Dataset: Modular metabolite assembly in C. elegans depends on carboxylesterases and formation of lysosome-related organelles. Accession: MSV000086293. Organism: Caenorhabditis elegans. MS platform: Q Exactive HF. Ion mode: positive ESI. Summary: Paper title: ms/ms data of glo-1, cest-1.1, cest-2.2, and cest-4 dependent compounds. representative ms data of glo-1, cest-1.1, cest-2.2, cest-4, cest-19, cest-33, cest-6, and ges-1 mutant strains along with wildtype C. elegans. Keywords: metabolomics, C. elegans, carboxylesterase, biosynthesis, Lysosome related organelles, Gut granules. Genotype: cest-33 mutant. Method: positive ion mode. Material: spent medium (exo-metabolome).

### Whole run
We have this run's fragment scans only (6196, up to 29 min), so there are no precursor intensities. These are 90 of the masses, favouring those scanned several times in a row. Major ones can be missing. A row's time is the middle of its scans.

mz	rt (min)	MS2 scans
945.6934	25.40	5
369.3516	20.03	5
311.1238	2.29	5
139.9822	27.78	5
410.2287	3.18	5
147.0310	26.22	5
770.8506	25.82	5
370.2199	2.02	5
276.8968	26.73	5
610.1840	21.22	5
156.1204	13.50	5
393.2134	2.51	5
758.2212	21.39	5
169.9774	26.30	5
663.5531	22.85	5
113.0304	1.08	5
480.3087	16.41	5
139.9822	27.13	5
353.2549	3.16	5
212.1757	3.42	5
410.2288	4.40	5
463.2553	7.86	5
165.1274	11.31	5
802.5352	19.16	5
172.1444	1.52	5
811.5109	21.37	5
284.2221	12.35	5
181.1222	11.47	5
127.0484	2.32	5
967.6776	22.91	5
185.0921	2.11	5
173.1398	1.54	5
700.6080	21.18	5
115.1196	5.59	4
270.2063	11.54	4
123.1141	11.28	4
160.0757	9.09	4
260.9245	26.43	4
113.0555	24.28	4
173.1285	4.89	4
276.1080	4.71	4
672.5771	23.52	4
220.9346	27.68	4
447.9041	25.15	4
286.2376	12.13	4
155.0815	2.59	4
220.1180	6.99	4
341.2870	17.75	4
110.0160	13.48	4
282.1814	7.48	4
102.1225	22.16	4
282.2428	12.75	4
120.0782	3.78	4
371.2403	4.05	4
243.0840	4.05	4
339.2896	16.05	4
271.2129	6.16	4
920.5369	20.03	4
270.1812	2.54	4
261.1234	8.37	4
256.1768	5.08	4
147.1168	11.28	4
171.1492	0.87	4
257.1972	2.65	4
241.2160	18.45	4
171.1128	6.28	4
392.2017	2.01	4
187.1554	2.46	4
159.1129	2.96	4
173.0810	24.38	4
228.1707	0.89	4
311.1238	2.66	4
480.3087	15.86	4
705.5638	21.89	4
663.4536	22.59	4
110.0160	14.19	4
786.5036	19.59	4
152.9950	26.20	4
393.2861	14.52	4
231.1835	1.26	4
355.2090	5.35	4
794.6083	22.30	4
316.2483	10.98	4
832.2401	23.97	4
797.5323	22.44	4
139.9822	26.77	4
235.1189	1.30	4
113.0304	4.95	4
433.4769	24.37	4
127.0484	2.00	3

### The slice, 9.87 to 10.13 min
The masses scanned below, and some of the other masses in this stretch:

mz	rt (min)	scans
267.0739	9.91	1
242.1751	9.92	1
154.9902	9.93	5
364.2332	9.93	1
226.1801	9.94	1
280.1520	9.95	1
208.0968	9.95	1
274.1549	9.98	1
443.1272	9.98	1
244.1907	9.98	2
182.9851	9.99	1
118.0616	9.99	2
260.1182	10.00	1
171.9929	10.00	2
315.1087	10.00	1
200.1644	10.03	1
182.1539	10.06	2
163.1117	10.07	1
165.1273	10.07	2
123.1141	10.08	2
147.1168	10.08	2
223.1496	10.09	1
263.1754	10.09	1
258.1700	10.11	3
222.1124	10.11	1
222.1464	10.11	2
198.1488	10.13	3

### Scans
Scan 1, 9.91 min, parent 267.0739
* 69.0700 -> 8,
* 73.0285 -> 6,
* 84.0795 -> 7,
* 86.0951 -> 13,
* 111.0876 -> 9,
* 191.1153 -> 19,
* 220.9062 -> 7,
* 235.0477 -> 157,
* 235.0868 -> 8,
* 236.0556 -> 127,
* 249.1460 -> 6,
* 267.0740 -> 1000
Tentative composition C13H12N2NaO3+.
Assigned peaks:
69.0700 = C5H9+
235.0477 = C12H8N2NaO2+
236.0556 = C12H9N2NaO2+•
267.0740 = C13H12N2NaO3+ precursor

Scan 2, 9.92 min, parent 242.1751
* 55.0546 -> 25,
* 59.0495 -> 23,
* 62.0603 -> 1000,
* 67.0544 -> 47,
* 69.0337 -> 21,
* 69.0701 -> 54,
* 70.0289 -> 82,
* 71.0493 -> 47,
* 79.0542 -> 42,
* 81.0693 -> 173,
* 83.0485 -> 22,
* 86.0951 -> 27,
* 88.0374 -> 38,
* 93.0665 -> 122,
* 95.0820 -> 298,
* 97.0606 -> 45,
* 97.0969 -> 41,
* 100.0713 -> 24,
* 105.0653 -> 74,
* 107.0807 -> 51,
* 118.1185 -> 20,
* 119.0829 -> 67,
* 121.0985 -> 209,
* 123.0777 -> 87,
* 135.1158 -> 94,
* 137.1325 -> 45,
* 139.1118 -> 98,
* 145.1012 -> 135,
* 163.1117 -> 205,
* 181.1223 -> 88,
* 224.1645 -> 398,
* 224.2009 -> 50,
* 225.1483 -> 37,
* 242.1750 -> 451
Ion C13H24NO3+, likely [M+H]+ of C13H23NO3; structure open. Likely class: Organonitrogen compounds.
Assigned peaks:
62.0603 = C2H8NO+
67.0544 = C5H7+
69.0701 = C5H9+
70.0289 = C3H4NO+
71.0493 = C4H7O+
79.0542 = C6H7+
81.0693 = C6H9+
135.1158 = C10H15+
137.1325 = C10H17+
139.1118 = C9H15O+
145.1012 = C11H13+
163.1117 = C11H15O+
181.1223 = C11H17O2+
224.1645 = C13H22NO2+
242.1750 = C13H24NO3+ precursor

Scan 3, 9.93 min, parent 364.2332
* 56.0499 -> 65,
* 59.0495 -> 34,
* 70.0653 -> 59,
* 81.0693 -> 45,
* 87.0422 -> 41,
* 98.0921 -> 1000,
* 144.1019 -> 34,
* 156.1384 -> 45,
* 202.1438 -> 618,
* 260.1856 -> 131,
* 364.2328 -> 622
Ion C17H34NO7+, likely [M+H]+ of C17H33NO7; structure open.

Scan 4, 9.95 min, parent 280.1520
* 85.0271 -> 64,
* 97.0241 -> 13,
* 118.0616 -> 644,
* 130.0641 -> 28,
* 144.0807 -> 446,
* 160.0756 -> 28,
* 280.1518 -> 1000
Ion C13H23NNaO4+, likely [M+Na]+ of C13H23NO4; structure open. Another ion of the same compound would help confirm this.
Assigned peaks:
85.0271 = C4H5O2+
118.0616 = C6H9NNa+
130.0641 = C9H8N+
144.0807 = C10H10N+
160.0756 = C10H10NO+
280.1518 = C13H23NNaO4+ precursor

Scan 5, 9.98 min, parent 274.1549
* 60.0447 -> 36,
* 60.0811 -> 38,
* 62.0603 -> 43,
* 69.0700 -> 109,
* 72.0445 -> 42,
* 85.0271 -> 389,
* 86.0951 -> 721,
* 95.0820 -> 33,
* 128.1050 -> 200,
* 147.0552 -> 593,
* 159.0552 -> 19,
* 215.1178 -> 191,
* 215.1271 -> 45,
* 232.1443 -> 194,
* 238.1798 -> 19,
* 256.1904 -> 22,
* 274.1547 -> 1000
Ion C15H20N3O2+, likely [M+H]+ of C15H19N3O2; structure open.
Assigned peaks:
60.0447 = C2H6NO+
60.0811 = C3H10N+
62.0603 = C2H8NO+
69.0700 = C5H9+
72.0445 = C3H6NO+
147.0552 = C8H7N2O+
215.1178 = C13H15N2O+
232.1443 = C13H18N3O+
274.1547 = C15H20N3O2+ precursor

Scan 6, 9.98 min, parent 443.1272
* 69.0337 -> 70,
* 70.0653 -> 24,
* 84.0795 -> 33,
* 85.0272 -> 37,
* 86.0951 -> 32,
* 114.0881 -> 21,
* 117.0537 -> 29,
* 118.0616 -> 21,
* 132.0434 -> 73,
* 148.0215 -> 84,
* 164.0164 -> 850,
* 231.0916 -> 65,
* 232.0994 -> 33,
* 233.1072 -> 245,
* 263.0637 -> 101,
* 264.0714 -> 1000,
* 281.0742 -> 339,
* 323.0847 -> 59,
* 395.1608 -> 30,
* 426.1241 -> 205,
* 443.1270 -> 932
Losses from the precursor: C6H10O5 to 281.0742, C6H12O6 to 263.0637. Small ions: 132.0434 C8H6NO+, 69.0337 C4H5O+. Tentative formulas, best first: C16H24N2NaO11+, score 0.45.

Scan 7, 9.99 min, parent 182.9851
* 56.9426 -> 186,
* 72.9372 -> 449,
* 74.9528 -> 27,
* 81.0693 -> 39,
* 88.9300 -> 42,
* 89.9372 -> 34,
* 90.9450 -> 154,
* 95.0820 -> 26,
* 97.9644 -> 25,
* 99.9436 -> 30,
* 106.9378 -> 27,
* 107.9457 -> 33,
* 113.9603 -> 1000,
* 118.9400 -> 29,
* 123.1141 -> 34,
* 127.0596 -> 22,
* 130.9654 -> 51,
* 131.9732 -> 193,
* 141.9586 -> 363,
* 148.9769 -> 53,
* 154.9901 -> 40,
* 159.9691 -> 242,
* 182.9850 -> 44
Reads as inorganic or metal-containing ion.

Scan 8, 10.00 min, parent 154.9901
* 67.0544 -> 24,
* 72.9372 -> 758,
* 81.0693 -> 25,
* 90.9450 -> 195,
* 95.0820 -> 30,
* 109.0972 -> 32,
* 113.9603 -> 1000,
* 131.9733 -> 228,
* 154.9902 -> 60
Reads as inorganic or metal-containing ion.

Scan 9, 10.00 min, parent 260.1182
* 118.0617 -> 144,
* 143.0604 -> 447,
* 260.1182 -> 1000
Tentative composition C17H14N3+.
Assigned peaks:
143.0604 = C9H7N2+
260.1182 = C17H14N3+ precursor

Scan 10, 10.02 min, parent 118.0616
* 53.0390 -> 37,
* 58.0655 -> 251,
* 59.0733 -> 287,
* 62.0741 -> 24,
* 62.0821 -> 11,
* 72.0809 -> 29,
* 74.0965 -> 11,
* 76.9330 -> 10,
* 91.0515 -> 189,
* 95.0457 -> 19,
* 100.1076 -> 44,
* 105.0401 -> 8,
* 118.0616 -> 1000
Tentative composition C3H8N3O2+. The call may need more than this one scan.

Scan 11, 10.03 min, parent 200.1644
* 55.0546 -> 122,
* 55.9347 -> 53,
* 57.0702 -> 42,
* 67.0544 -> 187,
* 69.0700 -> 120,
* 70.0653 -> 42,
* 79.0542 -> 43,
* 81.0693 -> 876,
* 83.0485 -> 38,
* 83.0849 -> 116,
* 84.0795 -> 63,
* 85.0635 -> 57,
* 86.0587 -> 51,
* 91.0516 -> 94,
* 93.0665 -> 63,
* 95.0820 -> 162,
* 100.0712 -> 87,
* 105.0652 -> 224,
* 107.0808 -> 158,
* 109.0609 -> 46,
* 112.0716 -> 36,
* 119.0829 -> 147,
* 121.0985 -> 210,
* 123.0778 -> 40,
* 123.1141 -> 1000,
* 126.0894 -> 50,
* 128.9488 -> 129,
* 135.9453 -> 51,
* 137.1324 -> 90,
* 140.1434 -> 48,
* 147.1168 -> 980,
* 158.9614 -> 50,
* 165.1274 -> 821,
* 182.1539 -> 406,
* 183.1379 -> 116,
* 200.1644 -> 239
Tentative composition C11H22NO2+.
Assigned peaks:
55.0546 = C4H7+
57.0702 = C4H9+
67.0544 = C5H7+
69.0700 = C5H9+
70.0653 = C4H8N+
79.0542 = C6H7+
81.0693 = C6H9+
83.0849 = C6H11+
84.0795 = C5H10N+
85.0635 = C5H9O+
86.0587 = C4H8NO+
137.1324 = C10H17+
140.1434 = C9H18N+
147.1168 = C11H15+
165.1274 = C11H17O+
182.1539 = C11H20NO+
183.1379 = C11H19O2+
200.1644 = C11H22NO2+ precursor

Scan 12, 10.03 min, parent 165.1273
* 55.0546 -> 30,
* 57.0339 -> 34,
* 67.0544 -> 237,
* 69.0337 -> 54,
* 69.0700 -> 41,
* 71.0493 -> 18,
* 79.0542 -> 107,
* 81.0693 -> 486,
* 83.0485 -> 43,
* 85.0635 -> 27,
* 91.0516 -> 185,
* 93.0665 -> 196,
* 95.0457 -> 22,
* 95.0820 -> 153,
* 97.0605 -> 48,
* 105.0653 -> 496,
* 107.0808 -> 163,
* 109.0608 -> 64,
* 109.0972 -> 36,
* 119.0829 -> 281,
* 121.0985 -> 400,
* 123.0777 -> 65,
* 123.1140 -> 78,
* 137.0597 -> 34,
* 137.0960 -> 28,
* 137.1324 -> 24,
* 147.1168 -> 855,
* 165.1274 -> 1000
Ion formula C11H17O+; adduct and structure open. Another ion of the same compound would help confirm this.

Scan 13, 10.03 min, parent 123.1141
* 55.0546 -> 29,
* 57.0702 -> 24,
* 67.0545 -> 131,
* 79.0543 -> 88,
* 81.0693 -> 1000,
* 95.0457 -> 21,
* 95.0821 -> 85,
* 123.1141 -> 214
No annotation.

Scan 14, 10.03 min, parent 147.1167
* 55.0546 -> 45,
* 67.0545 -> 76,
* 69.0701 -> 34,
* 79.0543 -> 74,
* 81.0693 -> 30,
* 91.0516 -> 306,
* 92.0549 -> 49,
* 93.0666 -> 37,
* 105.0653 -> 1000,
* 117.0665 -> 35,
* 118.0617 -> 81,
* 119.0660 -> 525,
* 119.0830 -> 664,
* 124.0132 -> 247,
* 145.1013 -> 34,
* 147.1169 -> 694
Ion formula C11H15+; adduct and structure open. A better scan would help confirm this. Much of the strong signal is not assigned to this ion.

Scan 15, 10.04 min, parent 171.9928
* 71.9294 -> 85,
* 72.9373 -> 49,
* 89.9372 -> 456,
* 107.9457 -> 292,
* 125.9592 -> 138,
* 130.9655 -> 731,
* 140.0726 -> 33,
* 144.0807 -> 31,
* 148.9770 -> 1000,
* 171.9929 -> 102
Reads as inorganic or metal-containing ion.

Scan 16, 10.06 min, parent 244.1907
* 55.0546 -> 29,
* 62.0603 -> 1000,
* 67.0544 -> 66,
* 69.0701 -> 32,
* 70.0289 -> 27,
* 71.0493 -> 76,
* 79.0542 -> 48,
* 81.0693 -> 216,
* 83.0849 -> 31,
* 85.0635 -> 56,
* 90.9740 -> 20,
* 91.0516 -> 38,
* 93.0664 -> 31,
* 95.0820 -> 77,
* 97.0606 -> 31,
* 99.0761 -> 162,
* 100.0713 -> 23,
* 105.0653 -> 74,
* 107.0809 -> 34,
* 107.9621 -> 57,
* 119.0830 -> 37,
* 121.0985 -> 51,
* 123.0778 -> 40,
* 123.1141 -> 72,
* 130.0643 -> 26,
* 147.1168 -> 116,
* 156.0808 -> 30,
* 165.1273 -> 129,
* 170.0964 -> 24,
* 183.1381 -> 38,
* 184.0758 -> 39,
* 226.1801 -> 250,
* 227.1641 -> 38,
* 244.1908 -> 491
Ion C13H26NO3+, likely [M+H]+ of C13H25NO3; structure open. Likely class: Organonitrogen compounds.
Assigned peaks:
62.0603 = C2H8NO+
67.0544 = C5H7+
71.0493 = C4H7O+
79.0542 = C6H7+
81.0693 = C6H9+
85.0635 = C5H9O+
147.1168 = C11H15+
165.1273 = C11H17O+
226.1801 = C13H24NO2+
244.1908 = C13H26NO3+ precursor
Candidates for C13H25NO3 [M+H]+, with the chance of each:
CC(=O)CCCCCCCCC(=O)NCCO (in silico), p=11%
not listed, p=89%

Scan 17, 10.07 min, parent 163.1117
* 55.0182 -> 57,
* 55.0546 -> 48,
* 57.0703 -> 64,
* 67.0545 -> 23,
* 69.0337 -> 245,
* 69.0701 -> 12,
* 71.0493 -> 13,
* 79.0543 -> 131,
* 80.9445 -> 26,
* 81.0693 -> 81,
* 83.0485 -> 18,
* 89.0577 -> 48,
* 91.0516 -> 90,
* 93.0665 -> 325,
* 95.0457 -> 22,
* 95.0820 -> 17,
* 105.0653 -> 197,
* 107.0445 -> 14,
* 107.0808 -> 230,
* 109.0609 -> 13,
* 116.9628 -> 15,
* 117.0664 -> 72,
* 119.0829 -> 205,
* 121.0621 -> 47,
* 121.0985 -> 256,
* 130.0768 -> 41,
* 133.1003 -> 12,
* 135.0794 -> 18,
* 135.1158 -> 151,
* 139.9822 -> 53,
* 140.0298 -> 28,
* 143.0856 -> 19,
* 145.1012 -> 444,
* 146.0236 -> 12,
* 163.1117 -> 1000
Ion formula C11H15O+; adduct and structure open. A better scan would help confirm this.

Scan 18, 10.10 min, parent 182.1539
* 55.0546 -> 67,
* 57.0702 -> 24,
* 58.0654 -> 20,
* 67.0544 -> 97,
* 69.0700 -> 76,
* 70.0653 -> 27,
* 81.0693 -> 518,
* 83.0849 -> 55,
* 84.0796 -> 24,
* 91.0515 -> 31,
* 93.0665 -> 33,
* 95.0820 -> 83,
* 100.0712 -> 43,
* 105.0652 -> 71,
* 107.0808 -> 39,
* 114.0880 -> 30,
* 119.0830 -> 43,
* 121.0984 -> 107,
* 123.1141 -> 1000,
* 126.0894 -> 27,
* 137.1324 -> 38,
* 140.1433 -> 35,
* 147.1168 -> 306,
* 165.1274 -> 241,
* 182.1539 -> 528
Ion formula C11H20NO+; adduct and structure open.

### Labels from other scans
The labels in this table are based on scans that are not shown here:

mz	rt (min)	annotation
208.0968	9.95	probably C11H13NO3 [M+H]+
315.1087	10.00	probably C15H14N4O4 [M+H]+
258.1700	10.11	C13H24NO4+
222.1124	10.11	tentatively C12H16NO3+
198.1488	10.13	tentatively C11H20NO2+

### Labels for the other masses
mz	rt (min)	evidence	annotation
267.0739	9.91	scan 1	tentatively C13H12N2NaO3+
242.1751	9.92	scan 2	probably C13H23NO3 [M+H]+
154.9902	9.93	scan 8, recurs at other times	probably an inorganic or metal-containing ion (perhaps background, or a peak's tail)
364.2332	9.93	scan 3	probably C17H33NO7 [M+H]+
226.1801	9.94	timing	probably [M+H-H2O]+ of the molecule that gives 244.1907 (C13H25NO3)
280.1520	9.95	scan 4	probably C13H23NO4 [M+Na]+
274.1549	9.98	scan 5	probably C15H19N3O2 [M+H]+
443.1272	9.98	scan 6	not assigned
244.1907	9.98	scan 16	probably C13H25NO3 [M+H]+
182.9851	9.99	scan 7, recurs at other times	probably an inorganic or metal-containing ion (perhaps background, or a peak's tail)
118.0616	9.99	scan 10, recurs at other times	tentatively C3H8N3O2+ (perhaps background, or a peak's tail)
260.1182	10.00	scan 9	tentatively C17H14N3+
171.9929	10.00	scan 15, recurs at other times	probably an inorganic or metal-containing ion (perhaps background, or a peak's tail)
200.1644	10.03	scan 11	tentatively C11H22NO2+
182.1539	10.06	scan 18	probably C11H20NO+
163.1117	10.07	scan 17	probably C11H15O+
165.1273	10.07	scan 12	probably C11H17O+
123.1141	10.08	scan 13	not assigned
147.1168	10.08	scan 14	probably C11H15+ (the spectrum may be mixed)
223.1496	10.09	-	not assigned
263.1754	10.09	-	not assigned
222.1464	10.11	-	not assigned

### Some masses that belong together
- At 9.98 min, 2 masses probably come from one molecule, C13H25NO3: 244.1907 [M+H]+ and 226.1801 [M+H-H2O]+.